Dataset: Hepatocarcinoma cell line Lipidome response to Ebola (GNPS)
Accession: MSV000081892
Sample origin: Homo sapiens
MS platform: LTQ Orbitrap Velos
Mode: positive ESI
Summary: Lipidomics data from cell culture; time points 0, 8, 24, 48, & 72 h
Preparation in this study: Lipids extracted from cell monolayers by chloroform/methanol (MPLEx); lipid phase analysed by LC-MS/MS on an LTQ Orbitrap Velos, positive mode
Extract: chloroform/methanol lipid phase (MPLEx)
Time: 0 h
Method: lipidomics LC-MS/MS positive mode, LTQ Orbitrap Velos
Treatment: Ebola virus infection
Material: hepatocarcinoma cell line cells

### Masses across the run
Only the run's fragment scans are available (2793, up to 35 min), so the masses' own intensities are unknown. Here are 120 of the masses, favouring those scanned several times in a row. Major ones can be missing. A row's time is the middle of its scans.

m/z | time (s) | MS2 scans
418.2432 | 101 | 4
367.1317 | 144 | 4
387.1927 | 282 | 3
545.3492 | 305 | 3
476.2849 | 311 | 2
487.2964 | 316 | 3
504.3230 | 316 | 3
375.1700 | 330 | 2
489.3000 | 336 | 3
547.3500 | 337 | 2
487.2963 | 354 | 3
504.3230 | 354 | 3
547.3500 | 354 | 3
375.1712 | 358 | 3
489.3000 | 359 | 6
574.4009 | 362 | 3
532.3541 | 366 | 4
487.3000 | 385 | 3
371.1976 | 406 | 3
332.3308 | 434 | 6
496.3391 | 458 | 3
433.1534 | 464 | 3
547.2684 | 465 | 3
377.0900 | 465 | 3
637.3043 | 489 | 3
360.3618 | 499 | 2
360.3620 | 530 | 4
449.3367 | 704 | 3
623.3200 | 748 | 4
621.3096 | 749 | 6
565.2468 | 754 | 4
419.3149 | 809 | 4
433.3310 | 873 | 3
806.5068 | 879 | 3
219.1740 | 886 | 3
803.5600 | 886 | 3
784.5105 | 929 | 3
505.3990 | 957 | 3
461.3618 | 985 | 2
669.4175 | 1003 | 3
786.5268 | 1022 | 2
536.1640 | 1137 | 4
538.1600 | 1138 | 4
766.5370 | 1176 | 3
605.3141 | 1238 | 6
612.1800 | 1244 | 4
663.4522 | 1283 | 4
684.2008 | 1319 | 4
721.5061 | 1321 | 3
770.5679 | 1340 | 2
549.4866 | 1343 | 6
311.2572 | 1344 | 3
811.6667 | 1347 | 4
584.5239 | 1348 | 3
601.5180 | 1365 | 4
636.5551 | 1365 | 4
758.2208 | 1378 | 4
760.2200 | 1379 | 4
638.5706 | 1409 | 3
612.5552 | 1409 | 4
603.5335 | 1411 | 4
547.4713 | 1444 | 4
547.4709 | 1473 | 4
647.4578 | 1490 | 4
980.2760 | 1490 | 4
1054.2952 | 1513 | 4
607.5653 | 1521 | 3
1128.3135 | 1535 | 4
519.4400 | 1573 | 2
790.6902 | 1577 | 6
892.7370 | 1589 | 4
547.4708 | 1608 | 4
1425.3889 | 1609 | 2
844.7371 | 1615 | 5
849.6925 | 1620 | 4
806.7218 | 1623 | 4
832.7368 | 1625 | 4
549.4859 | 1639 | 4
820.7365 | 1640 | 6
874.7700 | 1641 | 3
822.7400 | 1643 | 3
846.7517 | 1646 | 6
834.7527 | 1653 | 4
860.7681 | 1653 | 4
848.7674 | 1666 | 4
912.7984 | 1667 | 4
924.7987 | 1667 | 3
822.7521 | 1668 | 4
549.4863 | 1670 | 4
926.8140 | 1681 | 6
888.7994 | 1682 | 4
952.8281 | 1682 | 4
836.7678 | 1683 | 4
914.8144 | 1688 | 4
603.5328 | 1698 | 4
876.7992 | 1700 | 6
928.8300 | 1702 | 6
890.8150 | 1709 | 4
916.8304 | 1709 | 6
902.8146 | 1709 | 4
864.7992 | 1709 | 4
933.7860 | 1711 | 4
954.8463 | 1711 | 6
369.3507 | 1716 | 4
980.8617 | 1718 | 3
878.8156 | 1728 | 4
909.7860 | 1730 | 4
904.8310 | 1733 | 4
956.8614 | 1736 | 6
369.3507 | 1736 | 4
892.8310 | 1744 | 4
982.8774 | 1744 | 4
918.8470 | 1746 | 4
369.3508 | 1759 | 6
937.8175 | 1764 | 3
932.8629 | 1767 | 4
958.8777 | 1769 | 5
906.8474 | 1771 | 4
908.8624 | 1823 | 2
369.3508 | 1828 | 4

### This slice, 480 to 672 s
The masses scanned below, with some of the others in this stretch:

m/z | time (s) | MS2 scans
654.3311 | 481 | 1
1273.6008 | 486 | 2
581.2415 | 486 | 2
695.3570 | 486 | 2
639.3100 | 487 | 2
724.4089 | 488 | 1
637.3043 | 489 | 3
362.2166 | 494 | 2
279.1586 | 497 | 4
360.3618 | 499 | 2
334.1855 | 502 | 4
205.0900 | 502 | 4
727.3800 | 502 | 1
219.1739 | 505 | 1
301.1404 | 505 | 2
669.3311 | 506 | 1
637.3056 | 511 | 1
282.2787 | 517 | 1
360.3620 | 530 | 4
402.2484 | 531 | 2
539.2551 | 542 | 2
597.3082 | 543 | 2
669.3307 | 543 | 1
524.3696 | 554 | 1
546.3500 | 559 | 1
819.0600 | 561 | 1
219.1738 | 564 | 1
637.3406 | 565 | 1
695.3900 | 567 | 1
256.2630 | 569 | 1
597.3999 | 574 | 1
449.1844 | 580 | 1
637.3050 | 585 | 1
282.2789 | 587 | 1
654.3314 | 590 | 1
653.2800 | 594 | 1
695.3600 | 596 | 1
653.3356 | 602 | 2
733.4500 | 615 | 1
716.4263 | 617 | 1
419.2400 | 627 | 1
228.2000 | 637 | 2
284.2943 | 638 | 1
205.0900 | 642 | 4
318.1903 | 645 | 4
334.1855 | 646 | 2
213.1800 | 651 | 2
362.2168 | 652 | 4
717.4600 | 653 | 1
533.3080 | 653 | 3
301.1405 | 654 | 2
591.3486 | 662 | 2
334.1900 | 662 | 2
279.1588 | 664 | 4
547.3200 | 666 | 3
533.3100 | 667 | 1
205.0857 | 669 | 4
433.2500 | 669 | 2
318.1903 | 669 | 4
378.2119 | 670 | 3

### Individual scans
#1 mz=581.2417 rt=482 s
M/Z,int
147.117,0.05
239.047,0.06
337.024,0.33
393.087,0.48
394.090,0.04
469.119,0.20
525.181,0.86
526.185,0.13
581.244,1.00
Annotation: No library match. Formula: undetermined. Neutral losses: C4H8 to 525.181. By mass alone: 147.117 C11H15+.

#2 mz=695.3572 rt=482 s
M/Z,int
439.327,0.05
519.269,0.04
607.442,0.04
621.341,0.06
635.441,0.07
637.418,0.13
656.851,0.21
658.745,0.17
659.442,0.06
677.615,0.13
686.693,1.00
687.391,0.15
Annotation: Best ion formula, uncertain: C35H57N2O8P2+. Another ion of the same compound would help confirm this. Some main peaks are unassigned, so the spectrum may be mixed.

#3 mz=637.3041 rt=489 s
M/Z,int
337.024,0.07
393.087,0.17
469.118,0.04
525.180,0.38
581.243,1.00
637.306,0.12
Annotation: Best ion formula, uncertain: C33H51O8P2+. Another ion of the same compound would help confirm this. (p = 0.72).
Annotated peaks: 637.306 C33H51O8P2+ (precursor); 581.243 C29H43O8P2+ loss of C4H8; 525.180 C25H35O8P2+; 469.118 C21H27O8P2+; 393.087 C15H23O8P2+; 337.024 C11H15O8P2+

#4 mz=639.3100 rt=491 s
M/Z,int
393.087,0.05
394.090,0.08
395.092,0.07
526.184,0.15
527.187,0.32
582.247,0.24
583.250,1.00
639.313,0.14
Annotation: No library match. Formula candidates: C31H47N2O12+, score 0.11. Neutral losses: C4H8 to 583.250.

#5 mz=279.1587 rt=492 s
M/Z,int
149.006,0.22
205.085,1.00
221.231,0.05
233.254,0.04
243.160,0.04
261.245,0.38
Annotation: Likely formula C16H22O4 ([M+H]+, ion C16H23O4+). (p = 0.84). Likely class: Benzene and substituted derivatives. This scan alone may not settle the call.
Structure candidates for C16H22O4 [M+H]+, most likely first: Dibutyl phthalate, CCCCOC(=O)c1ccccc1C(=O)OCCCC (10%); Diisobutyl phthalate, CC(C)COC(=O)c1ccccc1C(=O)OCC(C)C (4%); Octyl hydrogen phthalate, CCCCCCCCOC(=O)c1ccccc1C(=O)O (3%); other (83%)
Annotated peaks: 205.085 C12H13O3+ loss of C4H10O

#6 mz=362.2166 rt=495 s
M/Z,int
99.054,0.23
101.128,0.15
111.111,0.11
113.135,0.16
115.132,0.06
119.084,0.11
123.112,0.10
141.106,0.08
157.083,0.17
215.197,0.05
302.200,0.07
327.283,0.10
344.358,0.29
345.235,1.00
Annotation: Composition C17H32NO7+; not identified further. This scan alone may not settle the call. Some main peaks are unassigned, so the spectrum may be mixed.

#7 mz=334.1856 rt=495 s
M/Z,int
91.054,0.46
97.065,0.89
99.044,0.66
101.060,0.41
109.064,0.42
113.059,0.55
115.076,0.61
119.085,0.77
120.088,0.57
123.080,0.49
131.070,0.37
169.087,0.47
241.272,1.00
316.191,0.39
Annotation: Best ion formula, uncertain: C15H28NO7+. The call may need more than this one scan. (p = 0.79).
Annotated peaks: 169.087 C9H13O3+; 131.070 C6H11O3+; 123.080 C8H11O+; 119.085 C9H11+; 115.076 C6H11O2+; 113.059 C6H9O2+; 109.064 C7H9O+; 101.060 C5H9O2+; 99.044 C5H7O2+; 97.065 C6H9O+; 91.054 C7H7+

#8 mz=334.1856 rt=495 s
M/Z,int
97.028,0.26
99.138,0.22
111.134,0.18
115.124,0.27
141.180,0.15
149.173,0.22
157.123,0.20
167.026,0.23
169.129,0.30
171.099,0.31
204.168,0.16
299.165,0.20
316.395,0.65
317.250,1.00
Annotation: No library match. Formula: undetermined. By mass alone: 157.123 C9H17O2+, 97.028 C5H5O2+.

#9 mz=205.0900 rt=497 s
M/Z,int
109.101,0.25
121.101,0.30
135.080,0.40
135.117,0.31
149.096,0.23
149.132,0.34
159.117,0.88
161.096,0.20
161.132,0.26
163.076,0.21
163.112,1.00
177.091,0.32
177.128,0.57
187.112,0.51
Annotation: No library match. Formula: undetermined. By mass alone: 109.101 C8H13+.

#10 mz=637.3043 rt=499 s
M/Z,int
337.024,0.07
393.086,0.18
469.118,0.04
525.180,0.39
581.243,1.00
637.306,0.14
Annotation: Best ion formula, uncertain: C33H51O8P2+. Another ion of the same compound would help confirm this. (p = 0.69).
Annotated peaks: 637.306 C33H51O8P2+ (precursor); 581.243 C29H43O8P2+ loss of C4H8; 525.180 C25H35O8P2+; 469.118 C21H27O8P2+; 393.086 C15H23O8P2+; 337.024 C11H15O8P2+

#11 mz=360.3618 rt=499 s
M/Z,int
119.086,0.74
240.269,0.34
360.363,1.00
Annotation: Composition C25H46N+; not identified further. (p = 1.00). Likely class: Benzene and substituted derivatives.
Annotated peaks: 360.363 C25H46N+ (precursor); 240.269 C16H34N+; 119.086 C9H11+

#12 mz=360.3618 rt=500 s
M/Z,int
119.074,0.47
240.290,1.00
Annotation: Best ion formula, uncertain: C25H46N+. This scan alone may not settle the call. Some main peaks are unassigned, so the spectrum may be mixed.

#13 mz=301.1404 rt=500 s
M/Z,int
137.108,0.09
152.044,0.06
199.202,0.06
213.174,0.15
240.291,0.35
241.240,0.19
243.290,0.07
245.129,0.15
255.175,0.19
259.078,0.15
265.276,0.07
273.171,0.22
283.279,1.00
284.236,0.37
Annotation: Composition C16H22NaO4+; not identified further. Another ion of the same compound would help confirm this. Some main peaks are unassigned, so the spectrum may be mixed.

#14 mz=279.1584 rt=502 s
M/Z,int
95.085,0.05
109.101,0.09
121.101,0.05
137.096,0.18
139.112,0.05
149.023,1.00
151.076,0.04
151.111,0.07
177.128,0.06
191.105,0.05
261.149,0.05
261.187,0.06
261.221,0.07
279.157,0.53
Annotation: Likely formula C16H22O4 ([M+H]+, ion C16H23O4+). (p = 0.97). Likely class: Benzene and substituted derivatives.
Structure candidates for C16H22O4 [M+H]+, most likely first: Dibutyl phthalate, CCCCOC(=O)c1ccccc1C(=O)OCCCC (18%); Diisobutyl phthalate, CC(C)COC(=O)c1ccccc1C(=O)OCC(C)C (5%); Octyl hydrogen phthalate, CCCCCCCCOC(=O)c1ccccc1C(=O)O (3%); other (74%)
Annotated peaks: 279.157 C16H23O4+ (precursor); 261.149 C16H21O3+ loss of H2O; 151.111 C10H15O+; 151.076 C9H11O2+; 149.023 C8H5O3+; 139.112 C9H15O+; 137.096 C9H13O+; 121.101 C9H13+; 109.101 C8H13+; 95.085 C7H11+

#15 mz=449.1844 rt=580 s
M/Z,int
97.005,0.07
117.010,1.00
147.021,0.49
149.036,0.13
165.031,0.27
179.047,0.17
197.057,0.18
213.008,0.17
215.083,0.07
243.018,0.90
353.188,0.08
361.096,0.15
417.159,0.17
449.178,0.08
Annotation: Best ion formula, uncertain: C20H35O7P2+. (p = 0.58).
Annotated peaks: 417.159 C19H31O6P2+ loss of CH4O; 361.096 C15H23O6P2+ loss of C5H12O; 353.188 C19H30O4P+ loss of CH5O3P; 243.018 C6H13O6P2+; 215.083 C10H16O3P+; 213.008 C5H11O5P2+; 179.047 C6H12O4P+; 165.031 C5H10O4P+; 149.036 C5H10O3P+; 147.021 C5H8O3P+; 97.005 CH6O3P+

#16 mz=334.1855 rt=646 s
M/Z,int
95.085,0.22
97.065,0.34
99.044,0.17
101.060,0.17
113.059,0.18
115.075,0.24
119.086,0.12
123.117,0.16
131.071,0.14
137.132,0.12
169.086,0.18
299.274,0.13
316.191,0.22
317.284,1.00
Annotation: Best ion formula, uncertain: C15H28NO7+. This scan alone may not settle the call. (p = 0.82).
Annotated peaks: 169.086 C9H13O3+; 137.132 C10H17+; 131.071 C6H11O3+; 123.117 C9H15+; 119.086 C9H11+; 115.075 C6H11O2+; 113.059 C6H9O2+; 101.060 C5H9O2+; 99.044 C5H7O2+; 97.065 C6H9O+; 95.085 C7H11+

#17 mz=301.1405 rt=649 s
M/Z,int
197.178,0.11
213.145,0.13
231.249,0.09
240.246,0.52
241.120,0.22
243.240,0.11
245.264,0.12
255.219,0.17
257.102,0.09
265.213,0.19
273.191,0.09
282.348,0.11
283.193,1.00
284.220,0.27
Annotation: Best ion formula, uncertain: C16H22NaO4+. Some main peaks are unassigned, so the spectrum may be mixed.

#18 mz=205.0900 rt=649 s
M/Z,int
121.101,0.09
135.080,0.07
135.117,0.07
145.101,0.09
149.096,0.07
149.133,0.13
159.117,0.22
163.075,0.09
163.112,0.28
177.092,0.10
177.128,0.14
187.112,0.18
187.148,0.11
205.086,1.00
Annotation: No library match. Formula: undetermined. By mass alone: 159.117 C12H15+, 145.101 C11H13+.

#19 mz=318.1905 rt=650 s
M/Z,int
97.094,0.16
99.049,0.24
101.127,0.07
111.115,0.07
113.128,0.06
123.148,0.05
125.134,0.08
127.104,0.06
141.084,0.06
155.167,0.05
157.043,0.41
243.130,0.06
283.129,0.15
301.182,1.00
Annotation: Composition C15H28NO6+; not identified further. This scan alone may not settle the call. Some main peaks are unassigned, so the spectrum may be mixed.

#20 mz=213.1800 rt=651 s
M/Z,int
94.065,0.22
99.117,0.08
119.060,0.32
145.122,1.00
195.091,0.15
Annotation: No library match. Formula: undetermined.

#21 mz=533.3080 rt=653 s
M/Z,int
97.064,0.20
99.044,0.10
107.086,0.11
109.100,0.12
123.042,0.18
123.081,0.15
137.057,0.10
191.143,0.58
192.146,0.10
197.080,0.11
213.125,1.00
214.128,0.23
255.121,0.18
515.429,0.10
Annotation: Best ion formula, uncertain: C30H45O8+. This scan alone may not settle the call.

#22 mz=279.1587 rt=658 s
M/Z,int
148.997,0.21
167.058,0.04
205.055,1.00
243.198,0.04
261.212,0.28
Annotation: Composition C16H23O4+; not identified further. This scan alone may not settle the call. Some main peaks are unassigned, so the spectrum may be mixed.

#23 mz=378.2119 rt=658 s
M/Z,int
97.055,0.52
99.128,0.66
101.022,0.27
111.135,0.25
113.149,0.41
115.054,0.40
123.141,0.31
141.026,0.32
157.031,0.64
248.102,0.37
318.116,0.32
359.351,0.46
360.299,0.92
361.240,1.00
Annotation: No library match. Formula: undetermined. By mass alone: 115.054 C9H7+.

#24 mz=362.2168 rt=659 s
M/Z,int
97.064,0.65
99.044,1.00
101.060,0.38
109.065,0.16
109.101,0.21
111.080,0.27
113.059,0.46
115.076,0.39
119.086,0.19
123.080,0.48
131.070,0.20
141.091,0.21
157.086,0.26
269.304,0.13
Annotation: Likely formula C17H28O7 ([M+NH4]+, ion C17H32NO7+). (p = 0.78).
Annotated peaks: 157.086 C8H13O3+; 141.091 C8H13O2+; 131.070 C6H11O3+; 123.080 C8H11O+; 119.086 C9H11+; 115.076 C6H11O2+; 113.059 C6H9O2+; 111.080 C7H11O+; 109.101 C8H13+; 109.065 C7H9O+; 101.060 C5H9O2+; 99.044 C5H7O2+; 97.064 C6H9O+

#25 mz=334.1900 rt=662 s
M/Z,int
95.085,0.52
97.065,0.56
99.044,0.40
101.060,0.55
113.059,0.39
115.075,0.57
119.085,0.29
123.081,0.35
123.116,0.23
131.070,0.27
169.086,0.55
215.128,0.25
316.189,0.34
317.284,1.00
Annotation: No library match. Formula: undetermined. By mass alone: 169.086 C9H13O3+, 123.116 C9H15+, 123.081 C8H11O+, 119.085 C9H11+, 115.075 C6H11O2+, 101.060 C5H9O2+, 99.044 C5H7O2+, 97.065 C6H9O+, 95.085 C7H11+.

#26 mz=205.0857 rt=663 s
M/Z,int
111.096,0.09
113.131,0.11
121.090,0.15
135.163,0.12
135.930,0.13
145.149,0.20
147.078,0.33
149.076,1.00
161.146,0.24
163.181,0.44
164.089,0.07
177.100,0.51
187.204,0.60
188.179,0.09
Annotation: Best ion formula, uncertain: C12H13O3+. This scan alone may not settle the call. Some main peaks are unassigned, so the spectrum may be mixed.

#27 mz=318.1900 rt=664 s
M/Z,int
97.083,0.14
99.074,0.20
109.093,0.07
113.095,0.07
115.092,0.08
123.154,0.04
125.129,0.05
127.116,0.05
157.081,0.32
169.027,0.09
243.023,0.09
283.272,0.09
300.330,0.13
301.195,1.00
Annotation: Composition C15H28NO6+; not identified further. This scan alone may not settle the call. Some main peaks are unassigned, so the spectrum may be mixed.

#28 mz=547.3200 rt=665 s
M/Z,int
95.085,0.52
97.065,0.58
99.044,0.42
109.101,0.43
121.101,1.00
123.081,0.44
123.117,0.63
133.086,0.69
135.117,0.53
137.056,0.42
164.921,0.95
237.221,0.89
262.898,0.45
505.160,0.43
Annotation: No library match. Formula: undetermined. By mass alone: 135.117 C10H15+, 133.086 C6H13O3+, 123.117 C9H15+, 123.081 C8H11O+, 121.101 C9H13+, 109.101 C8H13+, 99.044 C5H7O2+, 97.065 C6H9O+, 95.085 C7H11+.

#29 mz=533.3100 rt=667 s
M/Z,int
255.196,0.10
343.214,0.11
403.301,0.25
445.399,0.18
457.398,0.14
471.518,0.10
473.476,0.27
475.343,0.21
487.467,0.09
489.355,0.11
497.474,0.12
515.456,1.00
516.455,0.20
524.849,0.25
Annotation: Best ion formula, uncertain: C30H45O8+. This scan alone may not settle the call. Some main peaks are unassigned, so the spectrum may be mixed.

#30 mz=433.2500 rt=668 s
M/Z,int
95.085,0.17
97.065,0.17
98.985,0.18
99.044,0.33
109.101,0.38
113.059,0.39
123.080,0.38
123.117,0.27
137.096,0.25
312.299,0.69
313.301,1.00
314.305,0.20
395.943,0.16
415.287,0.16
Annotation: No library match. Formula: undetermined. By mass alone: 137.096 C9H13O+, 123.117 C9H15+, 123.080 C8H11O+, 113.059 C6H9O2+, 109.101 C8H13+, 99.044 C5H7O2+, 97.065 C6H9O+, 95.085 C7H11+.

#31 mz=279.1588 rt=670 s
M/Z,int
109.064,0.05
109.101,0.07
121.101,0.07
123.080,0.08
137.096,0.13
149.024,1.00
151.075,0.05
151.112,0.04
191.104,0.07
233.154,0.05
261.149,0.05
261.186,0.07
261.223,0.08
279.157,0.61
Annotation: Likely formula C16H22O4 ([M+H]+, ion C16H23O4+). (p = 0.97). Likely class: Benzene and substituted derivatives.
Structure candidates for C16H22O4 [M+H]+, most likely first: Dibutyl phthalate, CCCCOC(=O)c1ccccc1C(=O)OCCCC (20%); MEHP, CCCCC(CC)COC(=O)c1ccccc1C(=O)O (10%); Octyl hydrogen phthalate, CCCCCCCCOC(=O)c1ccccc1C(=O)O (9%); Diisobutyl phthalate, CC(C)COC(=O)c1ccccc1C(=O)OCC(C)C (7%); other (54%)
Annotated peaks: 279.157 C16H23O4+ (precursor); 261.149 C16H21O3+ loss of H2O; 233.154 C15H21O2+ loss of CH2O2; 151.112 C10H15O+; 151.075 C9H11O2+; 149.024 C8H5O3+; 137.096 C9H13O+; 123.080 C8H11O+; 121.101 C9H13+; 109.101 C8H13+; 109.064 C7H9O+

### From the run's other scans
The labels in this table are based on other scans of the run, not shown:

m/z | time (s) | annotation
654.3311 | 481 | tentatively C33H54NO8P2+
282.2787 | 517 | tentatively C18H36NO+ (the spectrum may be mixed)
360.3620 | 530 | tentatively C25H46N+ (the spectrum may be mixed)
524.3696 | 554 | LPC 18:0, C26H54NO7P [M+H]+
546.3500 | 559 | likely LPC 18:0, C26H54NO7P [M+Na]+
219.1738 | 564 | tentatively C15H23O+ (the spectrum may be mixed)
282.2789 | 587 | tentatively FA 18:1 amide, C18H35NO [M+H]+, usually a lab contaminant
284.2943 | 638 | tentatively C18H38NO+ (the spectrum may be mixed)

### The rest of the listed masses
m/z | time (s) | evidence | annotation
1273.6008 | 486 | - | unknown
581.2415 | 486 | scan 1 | unknown
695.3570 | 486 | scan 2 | tentatively C35H57N2O8P2+ (the spectrum may be mixed)
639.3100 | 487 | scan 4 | unknown
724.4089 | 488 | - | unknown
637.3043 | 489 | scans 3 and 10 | tentatively C33H51O8P2+
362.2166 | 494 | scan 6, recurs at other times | probably C17H32NO7+ (the spectrum may be mixed) (perhaps background, or a peak's tail)
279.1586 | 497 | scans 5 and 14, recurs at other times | probably C16H22O4 [M+H]+ (perhaps background, or a peak's tail)
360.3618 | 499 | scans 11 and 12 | C25H46N+
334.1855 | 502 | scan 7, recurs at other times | tentatively C15H28NO7+ (perhaps background, or a peak's tail)
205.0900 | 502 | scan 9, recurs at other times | unknown (perhaps background, or a peak's tail)
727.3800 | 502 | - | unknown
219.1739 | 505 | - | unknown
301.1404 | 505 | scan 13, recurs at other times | probably C16H22NaO4+ (the spectrum may be mixed) (perhaps background, or a peak's tail)
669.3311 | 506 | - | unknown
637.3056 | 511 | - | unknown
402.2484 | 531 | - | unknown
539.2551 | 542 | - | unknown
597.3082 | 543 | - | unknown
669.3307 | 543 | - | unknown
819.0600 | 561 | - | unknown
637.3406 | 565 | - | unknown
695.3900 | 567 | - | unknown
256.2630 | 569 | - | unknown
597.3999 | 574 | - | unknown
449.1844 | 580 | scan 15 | tentatively C20H35O7P2+
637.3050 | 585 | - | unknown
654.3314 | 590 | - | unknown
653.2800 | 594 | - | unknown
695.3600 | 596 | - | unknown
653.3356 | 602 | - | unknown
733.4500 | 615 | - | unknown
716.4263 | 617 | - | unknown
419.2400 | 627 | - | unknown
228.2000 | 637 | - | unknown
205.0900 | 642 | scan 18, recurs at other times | unknown (perhaps background, or a peak's tail)
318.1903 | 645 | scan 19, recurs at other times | probably C15H28NO6+ (the spectrum may be mixed) (perhaps background, or a peak's tail)
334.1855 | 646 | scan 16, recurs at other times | tentatively C15H28NO7+ (perhaps background, or a peak's tail)
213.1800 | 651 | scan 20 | unknown
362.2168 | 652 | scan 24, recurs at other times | probably C17H28O7 [M+NH4]+ (perhaps background, or a peak's tail)
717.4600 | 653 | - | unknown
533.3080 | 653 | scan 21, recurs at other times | tentatively C30H45O8+ (perhaps background, or a peak's tail)
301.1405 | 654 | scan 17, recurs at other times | tentatively C16H22NaO4+ (the spectrum may be mixed) (perhaps background, or a peak's tail)
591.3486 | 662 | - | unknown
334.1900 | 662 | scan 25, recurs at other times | unknown (perhaps background, or a peak's tail)
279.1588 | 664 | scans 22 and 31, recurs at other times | probably C16H22O4 [M+H]+ (perhaps background, or a peak's tail)
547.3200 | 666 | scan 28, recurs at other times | unknown (perhaps background, or a peak's tail)
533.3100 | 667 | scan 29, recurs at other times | tentatively C30H45O8+ (the spectrum may be mixed) (perhaps background, or a peak's tail)
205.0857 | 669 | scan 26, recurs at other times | tentatively C12H13O3+ (the spectrum may be mixed) (perhaps background, or a peak's tail)
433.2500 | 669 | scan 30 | unknown
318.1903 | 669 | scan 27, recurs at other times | probably C15H28NO6+ (the spectrum may be mixed) (perhaps background, or a peak's tail)
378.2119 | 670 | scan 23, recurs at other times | unknown (perhaps background, or a peak's tail)